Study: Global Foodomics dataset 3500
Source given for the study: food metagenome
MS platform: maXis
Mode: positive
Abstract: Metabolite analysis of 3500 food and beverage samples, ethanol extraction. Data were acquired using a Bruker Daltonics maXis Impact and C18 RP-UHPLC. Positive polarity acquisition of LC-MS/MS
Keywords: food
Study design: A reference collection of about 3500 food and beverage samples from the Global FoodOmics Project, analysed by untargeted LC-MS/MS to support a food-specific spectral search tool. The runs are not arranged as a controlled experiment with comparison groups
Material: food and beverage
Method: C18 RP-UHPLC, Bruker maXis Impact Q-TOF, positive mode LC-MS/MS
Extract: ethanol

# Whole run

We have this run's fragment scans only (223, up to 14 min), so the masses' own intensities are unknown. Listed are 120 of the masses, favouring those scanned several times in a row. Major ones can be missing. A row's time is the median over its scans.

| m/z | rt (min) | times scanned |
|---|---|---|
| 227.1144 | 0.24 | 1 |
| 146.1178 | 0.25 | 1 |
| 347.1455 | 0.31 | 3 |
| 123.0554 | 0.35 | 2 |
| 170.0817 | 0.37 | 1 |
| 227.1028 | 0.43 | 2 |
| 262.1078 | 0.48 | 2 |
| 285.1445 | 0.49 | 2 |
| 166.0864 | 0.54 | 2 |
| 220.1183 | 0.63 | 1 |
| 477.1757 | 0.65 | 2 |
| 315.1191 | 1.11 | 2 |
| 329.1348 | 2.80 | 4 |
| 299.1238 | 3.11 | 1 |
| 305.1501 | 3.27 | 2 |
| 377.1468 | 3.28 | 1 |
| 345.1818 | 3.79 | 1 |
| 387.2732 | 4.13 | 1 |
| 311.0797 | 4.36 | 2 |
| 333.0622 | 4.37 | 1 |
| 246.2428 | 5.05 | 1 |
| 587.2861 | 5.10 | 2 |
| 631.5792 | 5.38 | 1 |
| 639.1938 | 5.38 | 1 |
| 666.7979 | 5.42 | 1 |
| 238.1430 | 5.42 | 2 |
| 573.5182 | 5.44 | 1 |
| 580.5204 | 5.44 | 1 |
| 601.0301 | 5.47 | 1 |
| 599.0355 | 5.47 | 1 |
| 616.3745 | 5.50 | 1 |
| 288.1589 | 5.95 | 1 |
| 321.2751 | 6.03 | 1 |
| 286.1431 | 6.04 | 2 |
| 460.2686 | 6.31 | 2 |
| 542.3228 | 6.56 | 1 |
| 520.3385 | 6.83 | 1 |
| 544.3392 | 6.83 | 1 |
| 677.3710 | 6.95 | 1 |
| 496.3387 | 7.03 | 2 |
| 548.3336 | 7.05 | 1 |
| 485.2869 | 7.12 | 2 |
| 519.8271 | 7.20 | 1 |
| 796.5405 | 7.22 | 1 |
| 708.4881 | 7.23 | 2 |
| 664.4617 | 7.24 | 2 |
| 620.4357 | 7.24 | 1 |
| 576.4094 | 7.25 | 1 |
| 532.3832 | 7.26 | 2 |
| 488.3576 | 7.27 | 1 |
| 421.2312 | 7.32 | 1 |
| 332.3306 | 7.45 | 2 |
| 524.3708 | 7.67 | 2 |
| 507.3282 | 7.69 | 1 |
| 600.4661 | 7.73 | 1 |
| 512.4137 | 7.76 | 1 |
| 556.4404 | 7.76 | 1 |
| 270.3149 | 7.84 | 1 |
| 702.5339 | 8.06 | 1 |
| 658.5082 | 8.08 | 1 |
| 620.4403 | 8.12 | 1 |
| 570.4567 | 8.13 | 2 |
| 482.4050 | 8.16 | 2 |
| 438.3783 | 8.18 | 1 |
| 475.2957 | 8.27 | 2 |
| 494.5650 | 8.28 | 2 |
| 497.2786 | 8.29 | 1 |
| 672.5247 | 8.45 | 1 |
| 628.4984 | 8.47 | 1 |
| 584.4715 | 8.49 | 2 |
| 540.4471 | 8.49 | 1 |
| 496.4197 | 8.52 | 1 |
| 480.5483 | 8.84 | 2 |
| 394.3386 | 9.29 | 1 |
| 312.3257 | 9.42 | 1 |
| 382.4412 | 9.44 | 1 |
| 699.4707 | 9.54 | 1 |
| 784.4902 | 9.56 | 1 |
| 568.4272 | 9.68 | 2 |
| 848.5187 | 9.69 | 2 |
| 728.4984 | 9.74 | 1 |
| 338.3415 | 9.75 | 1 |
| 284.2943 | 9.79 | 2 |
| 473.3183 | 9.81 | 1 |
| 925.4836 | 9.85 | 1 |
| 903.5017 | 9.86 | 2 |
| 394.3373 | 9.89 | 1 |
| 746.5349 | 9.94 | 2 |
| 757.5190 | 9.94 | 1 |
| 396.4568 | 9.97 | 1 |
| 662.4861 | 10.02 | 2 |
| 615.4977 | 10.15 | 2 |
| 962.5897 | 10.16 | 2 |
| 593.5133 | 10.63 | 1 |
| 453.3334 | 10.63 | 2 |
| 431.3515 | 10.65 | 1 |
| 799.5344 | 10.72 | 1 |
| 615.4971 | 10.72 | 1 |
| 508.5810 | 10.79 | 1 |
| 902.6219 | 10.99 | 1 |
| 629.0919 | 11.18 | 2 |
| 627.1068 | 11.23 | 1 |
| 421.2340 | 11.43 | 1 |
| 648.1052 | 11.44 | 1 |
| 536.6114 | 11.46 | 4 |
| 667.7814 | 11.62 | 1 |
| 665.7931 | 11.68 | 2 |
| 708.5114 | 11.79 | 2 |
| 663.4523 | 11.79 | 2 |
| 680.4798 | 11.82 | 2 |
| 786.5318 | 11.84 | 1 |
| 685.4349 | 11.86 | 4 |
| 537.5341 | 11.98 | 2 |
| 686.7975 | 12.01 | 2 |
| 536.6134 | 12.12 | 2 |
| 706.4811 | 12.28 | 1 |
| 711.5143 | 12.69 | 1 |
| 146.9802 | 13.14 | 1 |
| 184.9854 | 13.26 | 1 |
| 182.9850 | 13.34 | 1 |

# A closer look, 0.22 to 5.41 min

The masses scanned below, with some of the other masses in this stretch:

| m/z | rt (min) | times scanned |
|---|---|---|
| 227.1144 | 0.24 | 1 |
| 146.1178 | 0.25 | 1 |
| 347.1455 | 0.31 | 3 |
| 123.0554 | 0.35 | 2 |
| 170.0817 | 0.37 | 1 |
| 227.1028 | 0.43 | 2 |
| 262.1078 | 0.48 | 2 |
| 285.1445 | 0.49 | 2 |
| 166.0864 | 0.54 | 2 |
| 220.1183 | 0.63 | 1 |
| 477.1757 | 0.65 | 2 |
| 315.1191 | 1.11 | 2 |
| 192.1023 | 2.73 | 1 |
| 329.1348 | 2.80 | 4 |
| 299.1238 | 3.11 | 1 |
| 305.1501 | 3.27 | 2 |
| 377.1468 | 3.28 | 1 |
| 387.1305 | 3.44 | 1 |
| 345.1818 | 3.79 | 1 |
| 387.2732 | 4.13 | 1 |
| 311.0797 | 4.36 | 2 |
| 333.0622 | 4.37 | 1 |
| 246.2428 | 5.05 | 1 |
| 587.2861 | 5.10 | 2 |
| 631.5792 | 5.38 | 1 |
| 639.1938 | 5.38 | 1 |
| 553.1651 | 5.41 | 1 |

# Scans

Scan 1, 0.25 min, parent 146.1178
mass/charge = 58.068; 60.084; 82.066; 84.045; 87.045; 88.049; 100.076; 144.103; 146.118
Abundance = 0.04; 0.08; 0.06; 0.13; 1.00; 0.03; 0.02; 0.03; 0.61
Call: [M]+ of C7H16NO2; best candidate, uncertain: Acetylcholine, CC(=O)OCC[N+](C)(C)C.
Peaks: m/z 82.066 C5H8N+; m/z 84.045 C4H6NO+; m/z 87.045 C4H7O2+; m/z 146.118 C7H16NO2+ precursor
Chance of each structure for C7H16NO2 [M]+: 0.56 Acetylcholine, CC(=O)OCC[N+](C)(C)C; 0.09 Deoxycarnitine, C[N+](C)(C)CCCC(=O)O; 0.35 other

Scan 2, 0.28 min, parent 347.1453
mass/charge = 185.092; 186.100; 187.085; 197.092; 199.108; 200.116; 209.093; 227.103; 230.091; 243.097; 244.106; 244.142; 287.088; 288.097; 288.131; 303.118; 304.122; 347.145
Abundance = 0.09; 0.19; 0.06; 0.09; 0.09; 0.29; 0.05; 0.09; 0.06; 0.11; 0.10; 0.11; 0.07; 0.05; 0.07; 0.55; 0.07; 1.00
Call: [M+H]+ of C14H22N2O8. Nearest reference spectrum Porphyra-334, COC1=C(NC(C(=O)O)C(C)O)CC(O)(CO)CC1=NCC(=O)O; the fit is partial, so an isomer is as likely.
Peaks: m/z 185.092 C8H13N2O3+; m/z 197.092 C9H13N2O3+; m/z 199.108 C9H15N2O3+; m/z 209.093 C10H13N2O3+; m/z 227.103 C10H15N2O4+; m/z 230.091 C9H14N2O5+•; m/z 243.097 C10H15N2O5+; m/z 244.106 C10H16N2O5+•; m/z 287.088 C11H15N2O7+; m/z 288.131 C12H20N2O6+•; m/z 303.118 C12H19N2O7+; m/z 347.145 C14H23N2O8+ precursor

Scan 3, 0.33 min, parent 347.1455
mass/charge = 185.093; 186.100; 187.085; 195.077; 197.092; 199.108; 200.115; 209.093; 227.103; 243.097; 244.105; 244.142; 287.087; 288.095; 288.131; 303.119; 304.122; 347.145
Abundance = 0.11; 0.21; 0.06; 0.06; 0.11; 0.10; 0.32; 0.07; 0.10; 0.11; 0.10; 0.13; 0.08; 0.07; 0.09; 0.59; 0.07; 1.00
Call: C14H22N2O8, [M+H]+: Porphyra-334 or an isomer (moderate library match). COC1=C(NC(C(=O)O)C(C)O)CC(O)(CO)CC1=NCC(=O)O.
Peaks: m/z 185.093 C8H13N2O3+; m/z 195.077 C9H11N2O3+; m/z 197.092 C9H13N2O3+; m/z 199.108 C9H15N2O3+; m/z 209.093 C10H13N2O3+; m/z 227.103 C10H15N2O4+; m/z 243.097 C10H15N2O5+; m/z 244.105 C10H16N2O5+•; m/z 287.087 C11H15N2O7+; m/z 288.131 C12H20N2O6+•; m/z 303.119 C12H19N2O7+; m/z 347.145 C14H23N2O8+ precursor

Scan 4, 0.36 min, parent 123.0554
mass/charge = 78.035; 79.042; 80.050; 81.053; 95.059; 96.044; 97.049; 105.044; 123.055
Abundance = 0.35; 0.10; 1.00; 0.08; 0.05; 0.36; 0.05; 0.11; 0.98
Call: Ion formula C6H7N2O+; adduct and structure open.
Peaks: m/z 78.035 C5H4N+; m/z 80.050 C5H6N+; m/z 96.044 C5H6NO+; m/z 105.044 C6H5N2+; m/z 123.055 C6H7N2O+ precursor

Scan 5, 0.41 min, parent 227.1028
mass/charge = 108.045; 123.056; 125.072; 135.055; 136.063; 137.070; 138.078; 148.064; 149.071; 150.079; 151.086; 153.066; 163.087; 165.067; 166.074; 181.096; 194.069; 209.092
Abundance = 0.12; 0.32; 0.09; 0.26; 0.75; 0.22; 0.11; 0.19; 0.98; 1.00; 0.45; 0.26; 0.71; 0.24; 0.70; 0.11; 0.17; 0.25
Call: Likely formula C10H14N2O4 ([M+H]+, ion C10H15N2O4+).
Peaks: m/z 108.045 C6H6NO+; m/z 123.056 C6H7N2O+; m/z 125.072 C6H9N2O+; m/z 135.055 C7H7N2O+; m/z 136.063 C7H8N2O+•; m/z 137.070 C7H9N2O+; m/z 138.078 C7H10N2O+•; m/z 148.064 C8H8N2O+•; m/z 149.071 C8H9N2O+; m/z 150.079 C8H10N2O+•; m/z 151.086 C8H11N2O+; m/z 153.066 C7H9N2O2+; m/z 163.087 C9H11N2O+; m/z 165.067 C8H9N2O2+; m/z 166.074 C8H10N2O2+•; m/z 181.096 C9H13N2O2+; m/z 194.069 C9H10N2O3+•; m/z 209.092 C10H13N2O3+

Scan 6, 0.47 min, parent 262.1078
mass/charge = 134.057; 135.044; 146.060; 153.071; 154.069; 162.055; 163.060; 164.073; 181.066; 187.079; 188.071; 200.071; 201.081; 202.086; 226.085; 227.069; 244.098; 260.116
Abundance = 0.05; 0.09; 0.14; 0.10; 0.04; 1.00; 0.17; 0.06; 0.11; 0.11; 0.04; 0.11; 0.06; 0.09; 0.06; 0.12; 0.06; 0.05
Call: Ion formula C14H16NO4+; adduct and structure open.
Peaks: m/z 135.044 C8H7O2+; m/z 146.060 C9H8NO+; m/z 153.071 C12H9+; m/z 162.055 C9H8NO2+; m/z 181.066 C13H9O+; m/z 188.071 C11H10NO2+; m/z 200.071 C12H10NO2+; m/z 202.086 C12H12NO2+; m/z 226.085 C14H12NO2+; m/z 227.069 C14H11O3+; m/z 244.098 C14H14NO3+

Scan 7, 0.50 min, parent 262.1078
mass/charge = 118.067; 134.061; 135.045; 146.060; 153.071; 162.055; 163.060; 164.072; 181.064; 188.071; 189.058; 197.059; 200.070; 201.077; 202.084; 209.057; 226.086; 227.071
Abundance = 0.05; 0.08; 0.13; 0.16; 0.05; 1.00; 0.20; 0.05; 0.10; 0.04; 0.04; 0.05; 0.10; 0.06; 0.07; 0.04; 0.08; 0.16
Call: Ion formula C14H16NO4+; adduct and structure open.
Peaks: m/z 134.061 C8H8NO+; m/z 135.045 C8H7O2+; m/z 146.060 C9H8NO+; m/z 153.071 C12H9+; m/z 162.055 C9H8NO2+; m/z 181.064 C13H9O+; m/z 188.071 C11H10NO2+; m/z 197.059 C13H9O2+; m/z 200.070 C12H10NO2+; m/z 226.086 C14H12NO2+; m/z 227.071 C14H11O3+

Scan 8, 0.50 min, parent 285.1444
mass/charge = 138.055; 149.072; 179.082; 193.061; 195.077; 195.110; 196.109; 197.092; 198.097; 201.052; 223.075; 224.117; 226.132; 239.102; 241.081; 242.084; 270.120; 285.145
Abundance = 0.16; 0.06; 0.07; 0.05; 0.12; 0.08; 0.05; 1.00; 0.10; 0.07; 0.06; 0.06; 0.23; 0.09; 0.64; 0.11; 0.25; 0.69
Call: [M+H]+ of C13H20N2O5. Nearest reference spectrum Palythene, CC=CNC1=C(OC)C(=NCC(=O)O)CC(O)(CO)C1; the fit is partial, so an isomer is as likely. The isomer CCC=NC1=C(OC)C(=NCC(=O)O)CC(O)(CO)C1 fits about as well.
Peaks: m/z 138.055 C7H8NO2+; m/z 179.082 C9H11N2O2+; m/z 197.092 C9H13N2O3+; m/z 226.132 C11H18N2O3+•; m/z 239.102 C11H15N2O4+; m/z 241.081 C10H13N2O5+; m/z 270.120 C12H18N2O5+•; m/z 285.145 C13H21N2O5+ precursor

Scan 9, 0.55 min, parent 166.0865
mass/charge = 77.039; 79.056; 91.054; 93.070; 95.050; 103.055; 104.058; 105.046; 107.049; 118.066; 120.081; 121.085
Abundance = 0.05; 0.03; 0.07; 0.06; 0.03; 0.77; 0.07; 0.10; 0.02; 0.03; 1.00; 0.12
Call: Putatively Phenylalanine (C9H11NO2, [M+H]+): NC(Cc1ccccc1)C(=O)O.
Peaks: m/z 91.054 C7H7+ benzyl/tropylium; m/z 93.070 C7H9+ from *Cc1ccccc1; m/z 95.050 C6H7O+; m/z 103.055 C8H7+; m/z 118.066 C8H8N+; m/z 120.081 C8H10N+ phenylalanine immonium

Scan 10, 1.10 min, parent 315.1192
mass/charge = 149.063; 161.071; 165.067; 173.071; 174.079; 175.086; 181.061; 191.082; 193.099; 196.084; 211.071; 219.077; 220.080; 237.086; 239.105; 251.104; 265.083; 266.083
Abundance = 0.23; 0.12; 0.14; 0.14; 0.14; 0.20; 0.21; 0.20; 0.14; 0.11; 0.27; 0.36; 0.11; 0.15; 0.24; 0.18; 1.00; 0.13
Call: Likely formula C13H18N2O7 ([M+H]+, ion C13H19N2O7+). Likely class: Carboxylic acids and derivatives.
Peaks: m/z 161.071 C9H9N2O+; m/z 165.067 C8H9N2O2+; m/z 173.071 C10H9N2O+; m/z 174.079 C10H10N2O+•; m/z 175.086 C10H11N2O+; m/z 181.061 C8H9N2O3+; m/z 191.082 C10H11N2O2+; m/z 196.084 C9H12N2O3+•; m/z 211.071 C9H11N2O4+; m/z 219.077 C11H11N2O3+; m/z 237.086 C11H13N2O4+; m/z 251.104 C12H15N2O4+; m/z 265.083 C12H13N2O5+

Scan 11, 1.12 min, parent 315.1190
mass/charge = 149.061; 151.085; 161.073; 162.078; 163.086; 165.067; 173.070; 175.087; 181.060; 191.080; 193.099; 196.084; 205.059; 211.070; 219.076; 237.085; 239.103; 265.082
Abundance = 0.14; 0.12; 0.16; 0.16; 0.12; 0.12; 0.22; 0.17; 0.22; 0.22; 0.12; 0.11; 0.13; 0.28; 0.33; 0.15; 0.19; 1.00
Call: Likely formula C13H18N2O7 ([M+H]+, ion C13H19N2O7+).
Peaks: m/z 149.061 C9H9O2+; m/z 162.078 C9H10N2O+•; m/z 163.086 C9H11N2O+; m/z 165.067 C8H9N2O2+; m/z 173.070 C10H9N2O+; m/z 175.087 C10H11N2O+; m/z 181.060 C8H9N2O3+; m/z 191.080 C10H11N2O2+; m/z 196.084 C9H12N2O3+•; m/z 205.059 C10H9N2O3+; m/z 211.070 C9H11N2O4+; m/z 219.076 C11H11N2O3+; m/z 239.103 C11H15N2O4+; m/z 265.082 C12H13N2O5+
Chance of each structure for C13H18N2O7 [M+H]+: 0.11 COC1=C(NC(CO)C(=O)O)C=C(CO)CC1=NCC(=O)O (in silico); 0.89 other

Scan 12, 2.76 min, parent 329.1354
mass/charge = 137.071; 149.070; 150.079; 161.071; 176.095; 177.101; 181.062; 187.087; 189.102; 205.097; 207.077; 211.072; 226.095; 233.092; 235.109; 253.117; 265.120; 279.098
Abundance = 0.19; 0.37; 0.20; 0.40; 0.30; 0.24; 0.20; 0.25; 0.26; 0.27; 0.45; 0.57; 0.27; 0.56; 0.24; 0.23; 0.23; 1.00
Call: Likely formula C14H20N2O7 ([M+H]+, ion C14H21N2O7+).
Peaks: m/z 137.071 C7H9N2O+; m/z 149.070 C8H9N2O+; m/z 150.079 C8H10N2O+•; m/z 161.071 C9H9N2O+; m/z 176.095 C10H12N2O+•; m/z 177.101 C10H13N2O+; m/z 181.062 C8H9N2O3+; m/z 187.087 C11H11N2O+; m/z 189.102 C11H13N2O+; m/z 205.097 C11H13N2O2+; m/z 207.077 C10H11N2O3+; m/z 211.072 C9H11N2O4+; m/z 226.095 C10H14N2O4+•; m/z 233.092 C12H13N2O3+; m/z 235.109 C12H15N2O3+; m/z 253.117 C12H17N2O4+; m/z 279.098 C13H15N2O5+
Chance of each structure for C14H20N2O7 [M+H]+: 0.21 CC=C(NC1=C(OC)C(=NCC(=O)O)CC(O)(CO)C1)C(=O)O; 0.07 COC1=C(NC(C(=O)O)C(C)O)C=C(CO)CC1=NCC(=O)O (in silico); 0.72 other

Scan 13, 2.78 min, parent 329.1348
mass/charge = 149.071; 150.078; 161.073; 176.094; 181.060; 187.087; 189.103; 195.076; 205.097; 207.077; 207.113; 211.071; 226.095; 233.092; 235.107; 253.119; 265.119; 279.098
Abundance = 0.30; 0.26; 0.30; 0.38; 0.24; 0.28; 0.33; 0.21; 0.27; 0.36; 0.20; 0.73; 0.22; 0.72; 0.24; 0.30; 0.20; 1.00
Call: Likely formula C14H20N2O7 ([M+H]+, ion C14H21N2O7+).
Peaks: m/z 149.071 C8H9N2O+; m/z 150.078 C8H10N2O+•; m/z 176.094 C10H12N2O+•; m/z 181.060 C8H9N2O3+; m/z 187.087 C11H11N2O+; m/z 189.103 C11H13N2O+; m/z 195.076 C9H11N2O3+; m/z 205.097 C11H13N2O2+; m/z 207.077 C10H11N2O3+; m/z 207.113 C11H15N2O2+; m/z 211.071 C9H11N2O4+; m/z 226.095 C10H14N2O4+•; m/z 233.092 C12H13N2O3+; m/z 235.107 C12H15N2O3+; m/z 253.119 C12H17N2O4+; m/z 265.119 C13H17N2O4+; m/z 279.098 C13H15N2O5+
Chance of each structure for C14H20N2O7 [M+H]+: 0.21 CC=C(NC1=C(OC)C(=NCC(=O)O)CC(O)(CO)C1)C(=O)O; 0.07 COC1=C(NC(C(=O)O)C(C)O)C=C(CO)CC1=NCC(=O)O (in silico); 0.72 other

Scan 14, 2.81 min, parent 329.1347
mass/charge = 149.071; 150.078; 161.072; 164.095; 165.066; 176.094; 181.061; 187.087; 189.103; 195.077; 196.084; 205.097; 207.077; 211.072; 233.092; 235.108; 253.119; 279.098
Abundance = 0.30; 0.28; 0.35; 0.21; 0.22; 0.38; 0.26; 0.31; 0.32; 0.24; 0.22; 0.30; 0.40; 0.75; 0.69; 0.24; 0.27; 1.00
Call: Likely formula C14H20N2O7 ([M+H]+, ion C14H21N2O7+).
Peaks: m/z 149.071 C8H9N2O+; m/z 150.078 C8H10N2O+•; m/z 161.072 C9H9N2O+; m/z 164.095 C9H12N2O+•; m/z 165.066 C8H9N2O2+; m/z 176.094 C10H12N2O+•; m/z 181.061 C8H9N2O3+; m/z 187.087 C11H11N2O+; m/z 189.103 C11H13N2O+; m/z 195.077 C9H11N2O3+; m/z 196.084 C9H12N2O3+•; m/z 205.097 C11H13N2O2+; m/z 207.077 C10H11N2O3+; m/z 211.072 C9H11N2O4+; m/z 233.092 C12H13N2O3+; m/z 235.108 C12H15N2O3+; m/z 253.119 C12H17N2O4+; m/z 279.098 C13H15N2O5+
Chance of each structure for C14H20N2O7 [M+H]+: 0.21 CC=C(NC1=C(OC)C(=NCC(=O)O)CC(O)(CO)C1)C(=O)O; 0.07 COC1=C(NC(C(=O)O)C(C)O)C=C(CO)CC1=NCC(=O)O (in silico); 0.72 other

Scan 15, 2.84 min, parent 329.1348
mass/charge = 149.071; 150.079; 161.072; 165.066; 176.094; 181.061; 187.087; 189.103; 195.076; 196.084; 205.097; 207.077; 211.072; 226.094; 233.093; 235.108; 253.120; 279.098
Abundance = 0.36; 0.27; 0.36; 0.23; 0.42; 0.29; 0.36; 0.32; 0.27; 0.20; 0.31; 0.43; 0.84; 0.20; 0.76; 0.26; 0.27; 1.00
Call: Likely formula C14H20N2O7 ([M+H]+, ion C14H21N2O7+).
Peaks: m/z 149.071 C8H9N2O+; m/z 150.079 C8H10N2O+•; m/z 161.072 C9H9N2O+; m/z 165.066 C8H9N2O2+; m/z 176.094 C10H12N2O+•; m/z 181.061 C8H9N2O3+; m/z 187.087 C11H11N2O+; m/z 189.103 C11H13N2O+; m/z 195.076 C9H11N2O3+; m/z 196.084 C9H12N2O3+•; m/z 205.097 C11H13N2O2+; m/z 207.077 C10H11N2O3+; m/z 211.072 C9H11N2O4+; m/z 226.094 C10H14N2O4+•; m/z 233.093 C12H13N2O3+; m/z 235.108 C12H15N2O3+; m/z 253.120 C12H17N2O4+; m/z 279.098 C13H15N2O5+
Chance of each structure for C14H20N2O7 [M+H]+: 0.21 CC=C(NC1=C(OC)C(=NCC(=O)O)CC(O)(CO)C1)C(=O)O; 0.07 COC1=C(NC(C(=O)O)C(C)O)C=C(CO)CC1=NCC(=O)O (in silico); 0.72 other

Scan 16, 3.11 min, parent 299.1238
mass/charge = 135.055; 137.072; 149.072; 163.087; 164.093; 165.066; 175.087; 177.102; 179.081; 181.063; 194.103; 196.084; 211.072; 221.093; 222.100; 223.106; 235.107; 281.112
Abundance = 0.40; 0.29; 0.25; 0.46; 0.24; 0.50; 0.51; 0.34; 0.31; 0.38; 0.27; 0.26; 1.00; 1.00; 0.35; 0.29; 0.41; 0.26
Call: Likely formula C13H18N2O6 ([M+H]+, ion C13H19N2O6+). Likely class: Carboxylic acids and derivatives.
Peaks: m/z 135.055 C7H7N2O+; m/z 137.072 C7H9N2O+; m/z 149.072 C8H9N2O+; m/z 163.087 C9H11N2O+; m/z 165.066 C8H9N2O2+; m/z 175.087 C10H11N2O+; m/z 177.102 C10H13N2O+; m/z 179.081 C9H11N2O2+; m/z 194.103 C7H16NO5+; m/z 196.084 C9H12N2O3+•; m/z 211.072 C9H11N2O4+; m/z 221.093 C11H13N2O3+; m/z 222.100 C11H14N2O3+•; m/z 235.107 C12H15N2O3+; m/z 281.112 C13H17N2O5+

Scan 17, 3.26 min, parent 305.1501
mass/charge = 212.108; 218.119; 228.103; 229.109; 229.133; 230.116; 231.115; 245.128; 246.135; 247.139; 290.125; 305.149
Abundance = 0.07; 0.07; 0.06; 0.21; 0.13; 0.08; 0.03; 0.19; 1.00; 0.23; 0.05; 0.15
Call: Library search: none. Formula candidates: C16H21N2O4+, score 0.40.

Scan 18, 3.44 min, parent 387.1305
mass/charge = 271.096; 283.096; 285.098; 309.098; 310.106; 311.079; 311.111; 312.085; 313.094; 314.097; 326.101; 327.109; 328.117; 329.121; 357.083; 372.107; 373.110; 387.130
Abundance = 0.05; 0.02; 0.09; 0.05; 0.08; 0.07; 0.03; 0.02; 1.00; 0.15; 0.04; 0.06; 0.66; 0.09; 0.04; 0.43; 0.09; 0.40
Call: Ion formula probably C17H23O10+. A better scan would help confirm this.
Peaks: m/z 271.096 C16H15O4+; m/z 285.098 C13H17O7+; m/z 309.098 C15H17O7+; m/z 313.094 C14H17O8+; m/z 327.109 C15H19O8+; m/z 328.117 C15H20O8+•; m/z 357.083 C15H17O10+; m/z 372.107 C16H20O10+•; m/z 387.130 C17H23O10+ precursor
Chance of each structure for C17H22O10 [M+H]+: 0.06 COc1cc(C=CC(=O)OCC2OC(O)C(O)C(O)C2O)cc(OC)c1O; 0.06 Sinapoylhexoside, COc1cc(C=CC(=O)OC2OC(CO)C(O)C(O)C2O)cc(OC)c1O; 0.88 other

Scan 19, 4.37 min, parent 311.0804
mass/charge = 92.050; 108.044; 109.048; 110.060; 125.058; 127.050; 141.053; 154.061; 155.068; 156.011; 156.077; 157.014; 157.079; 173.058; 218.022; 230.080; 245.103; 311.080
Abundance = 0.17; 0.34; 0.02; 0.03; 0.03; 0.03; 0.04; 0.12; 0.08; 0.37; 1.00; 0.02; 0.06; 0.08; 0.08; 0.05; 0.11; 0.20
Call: [M+H]+ of C12H14N4O4S, probably Sulfadimethoxine, COc1cc(NS(=O)(=O)c2ccc(N)cc2)nc(OC)n1.
Peaks: m/z 92.050 C6H6N+ from *c1ccc(N)cc1; m/z 108.044 C6H6NO+; m/z 154.061 C6H8N3O2+ from *Nc1cc(OC)nc(OC)n1; m/z 156.011 C6H6NO2S+ from *S(=O)(=O)c1ccc(N)cc1; m/z 156.077 C6H10N3O2+ from *Nc1cc(OC)nc(OC)n1; m/z 218.022 C6H8N3O4S+ from *S(=O)(=O)Nc1cc(OC)nc(OC)n1; m/z 245.103 C12H13N4O2+; m/z 311.080 C12H15N4O4S+ precursor
Chance of each structure for C12H14N4O4S [M+H]+: 0.79 Sulfadimethoxine, COc1cc(NS(=O)(=O)c2ccc(N)cc2)nc(OC)n1; 0.09 sulphamoprine, COc1cc(OC)nc(NS(=O)(=O)c2ccc(N)cc2)n1; 0.05 Sulfadoxine, COc1ncnc(NS(=O)(=O)c2ccc(N)cc2)c1OC; 0.07 other

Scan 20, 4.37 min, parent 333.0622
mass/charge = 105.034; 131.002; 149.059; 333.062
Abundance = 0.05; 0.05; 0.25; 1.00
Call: Comes out with scan 19, and together they fit one molecule, C12H14N4O4S, as [M+H]+ there and [M+Na]+ here. [M+Na]+ of C12H14N4O4S; best candidate, uncertain: Sulfadimethoxine, COc1cc(NS(=O)(=O)c2ccc(N)cc2)nc(OC)n1. Another ion of the same compound would help confirm this.
Peaks: m/z 105.034 C7H5O+; m/z 149.059 C9H9O2+; m/z 333.062 C12H14N4NaO4S+ precursor

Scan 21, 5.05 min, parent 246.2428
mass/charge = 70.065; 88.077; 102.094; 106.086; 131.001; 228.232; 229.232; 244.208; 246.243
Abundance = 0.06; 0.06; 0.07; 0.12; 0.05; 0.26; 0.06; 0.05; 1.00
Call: Ion formula C14H32NO2+; adduct and structure open. A better scan would help confirm this.
Peaks: m/z 228.232 C14H30NO+; m/z 246.243 C14H32NO2+ precursor

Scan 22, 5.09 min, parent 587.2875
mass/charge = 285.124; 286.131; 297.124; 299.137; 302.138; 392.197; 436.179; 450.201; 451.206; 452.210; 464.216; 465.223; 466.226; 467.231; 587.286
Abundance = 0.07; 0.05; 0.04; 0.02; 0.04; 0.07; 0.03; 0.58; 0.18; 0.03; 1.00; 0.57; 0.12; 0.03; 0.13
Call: Likely formula C33H38N4O6 ([M+H]+, ion C33H39N4O6+).
Peaks: m/z 285.124 C16H17N2O3+; m/z 302.138 C17H20NO4+; m/z 392.197 C23H26N3O3+; m/z 450.201 C25H28N3O5+; m/z 464.216 C26H30N3O5+; m/z 465.223 C26H31N3O5+•; m/z 587.286 C33H39N4O6+ precursor

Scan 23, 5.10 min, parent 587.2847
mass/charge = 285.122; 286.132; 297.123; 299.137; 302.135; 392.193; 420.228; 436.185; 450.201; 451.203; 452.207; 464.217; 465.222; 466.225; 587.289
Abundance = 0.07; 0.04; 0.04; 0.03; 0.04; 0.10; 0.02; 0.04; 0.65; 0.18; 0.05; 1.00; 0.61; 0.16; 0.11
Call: Likely formula C33H38N4O6 ([M+H]+, ion C33H39N4O6+). Likely class: Tetrapyrroles and derivatives.
Peaks: m/z 285.122 C16H17N2O3+; m/z 436.185 C24H26N3O5+; m/z 450.201 C25H28N3O5+; m/z 464.217 C26H30N3O5+; m/z 587.289 C33H39N4O6+ precursor

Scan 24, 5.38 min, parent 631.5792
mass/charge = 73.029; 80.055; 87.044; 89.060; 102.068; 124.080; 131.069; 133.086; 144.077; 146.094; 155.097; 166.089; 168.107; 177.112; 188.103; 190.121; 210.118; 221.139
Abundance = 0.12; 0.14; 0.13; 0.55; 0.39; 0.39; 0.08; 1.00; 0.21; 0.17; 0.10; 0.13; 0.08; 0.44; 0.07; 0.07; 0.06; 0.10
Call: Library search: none. No confident formula. By mass alone: 89.060 C4H9O2+, 87.044 C4H7O2+, 73.029 C3H5O2+.

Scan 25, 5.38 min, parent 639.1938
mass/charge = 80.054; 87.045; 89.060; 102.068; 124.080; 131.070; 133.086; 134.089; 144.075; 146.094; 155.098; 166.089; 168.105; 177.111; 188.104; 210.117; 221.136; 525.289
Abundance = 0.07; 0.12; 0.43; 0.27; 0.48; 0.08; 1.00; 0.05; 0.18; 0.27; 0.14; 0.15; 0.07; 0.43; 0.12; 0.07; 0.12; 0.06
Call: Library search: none. No confident formula. By mass alone: 89.060 C4H9O2+, 87.045 C4H7O2+.

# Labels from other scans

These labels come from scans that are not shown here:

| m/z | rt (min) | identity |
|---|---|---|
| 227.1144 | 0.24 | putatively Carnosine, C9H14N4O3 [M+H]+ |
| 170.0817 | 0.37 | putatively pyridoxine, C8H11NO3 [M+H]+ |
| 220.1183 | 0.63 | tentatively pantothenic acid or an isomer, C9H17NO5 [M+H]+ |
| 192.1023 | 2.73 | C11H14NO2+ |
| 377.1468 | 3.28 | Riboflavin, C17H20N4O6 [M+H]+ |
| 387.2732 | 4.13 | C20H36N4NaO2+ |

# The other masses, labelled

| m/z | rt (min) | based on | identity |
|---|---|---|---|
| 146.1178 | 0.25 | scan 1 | tentatively Acetylcholine, C7H16NO2 [M]+ |
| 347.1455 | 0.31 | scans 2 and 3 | tentatively Porphyra-334 or an isomer, C14H22N2O8 [M+H]+ |
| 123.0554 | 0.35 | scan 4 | C6H7N2O+ |
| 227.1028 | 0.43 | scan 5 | probably C10H14N2O4 [M+H]+ |
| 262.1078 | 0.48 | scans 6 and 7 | C14H16NO4+ |
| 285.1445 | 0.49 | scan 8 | tentatively Palythene or an isomer, C13H20N2O5 [M+H]+ |
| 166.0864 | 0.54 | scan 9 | putatively Phenylalanine, C9H11NO2 [M+H]+ |
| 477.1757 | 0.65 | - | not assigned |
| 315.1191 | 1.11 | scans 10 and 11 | probably C13H18N2O7 [M+H]+ |
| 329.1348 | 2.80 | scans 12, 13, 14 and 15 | probably C14H20N2O7 [M+H]+ |
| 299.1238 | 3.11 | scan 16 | probably C13H18N2O6 [M+H]+ |
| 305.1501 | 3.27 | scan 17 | not assigned |
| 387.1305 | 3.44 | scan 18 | tentatively C17H23O10+ |
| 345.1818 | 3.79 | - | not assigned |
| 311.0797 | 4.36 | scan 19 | likely Sulfadimethoxine, C12H14N4O4S [M+H]+, often an added standard |
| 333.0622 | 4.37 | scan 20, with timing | probably [M+Na]+ of the molecule that gives 311.0797 (likely Sulfadimethoxine), often an added standard |
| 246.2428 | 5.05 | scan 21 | probably C14H32NO2+ |
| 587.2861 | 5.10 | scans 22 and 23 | probably C33H38N4O6 [M+H]+ |
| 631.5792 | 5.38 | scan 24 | not assigned |
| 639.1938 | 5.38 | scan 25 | not assigned |
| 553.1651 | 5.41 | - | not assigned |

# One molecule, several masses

- At 4.36 min, 2 masses probably come from one molecule, likely Sulfadimethoxine (C12H14N4O4S), often an added standard: 311.0797 [M+H]+ and 333.0622 [M+Na]+.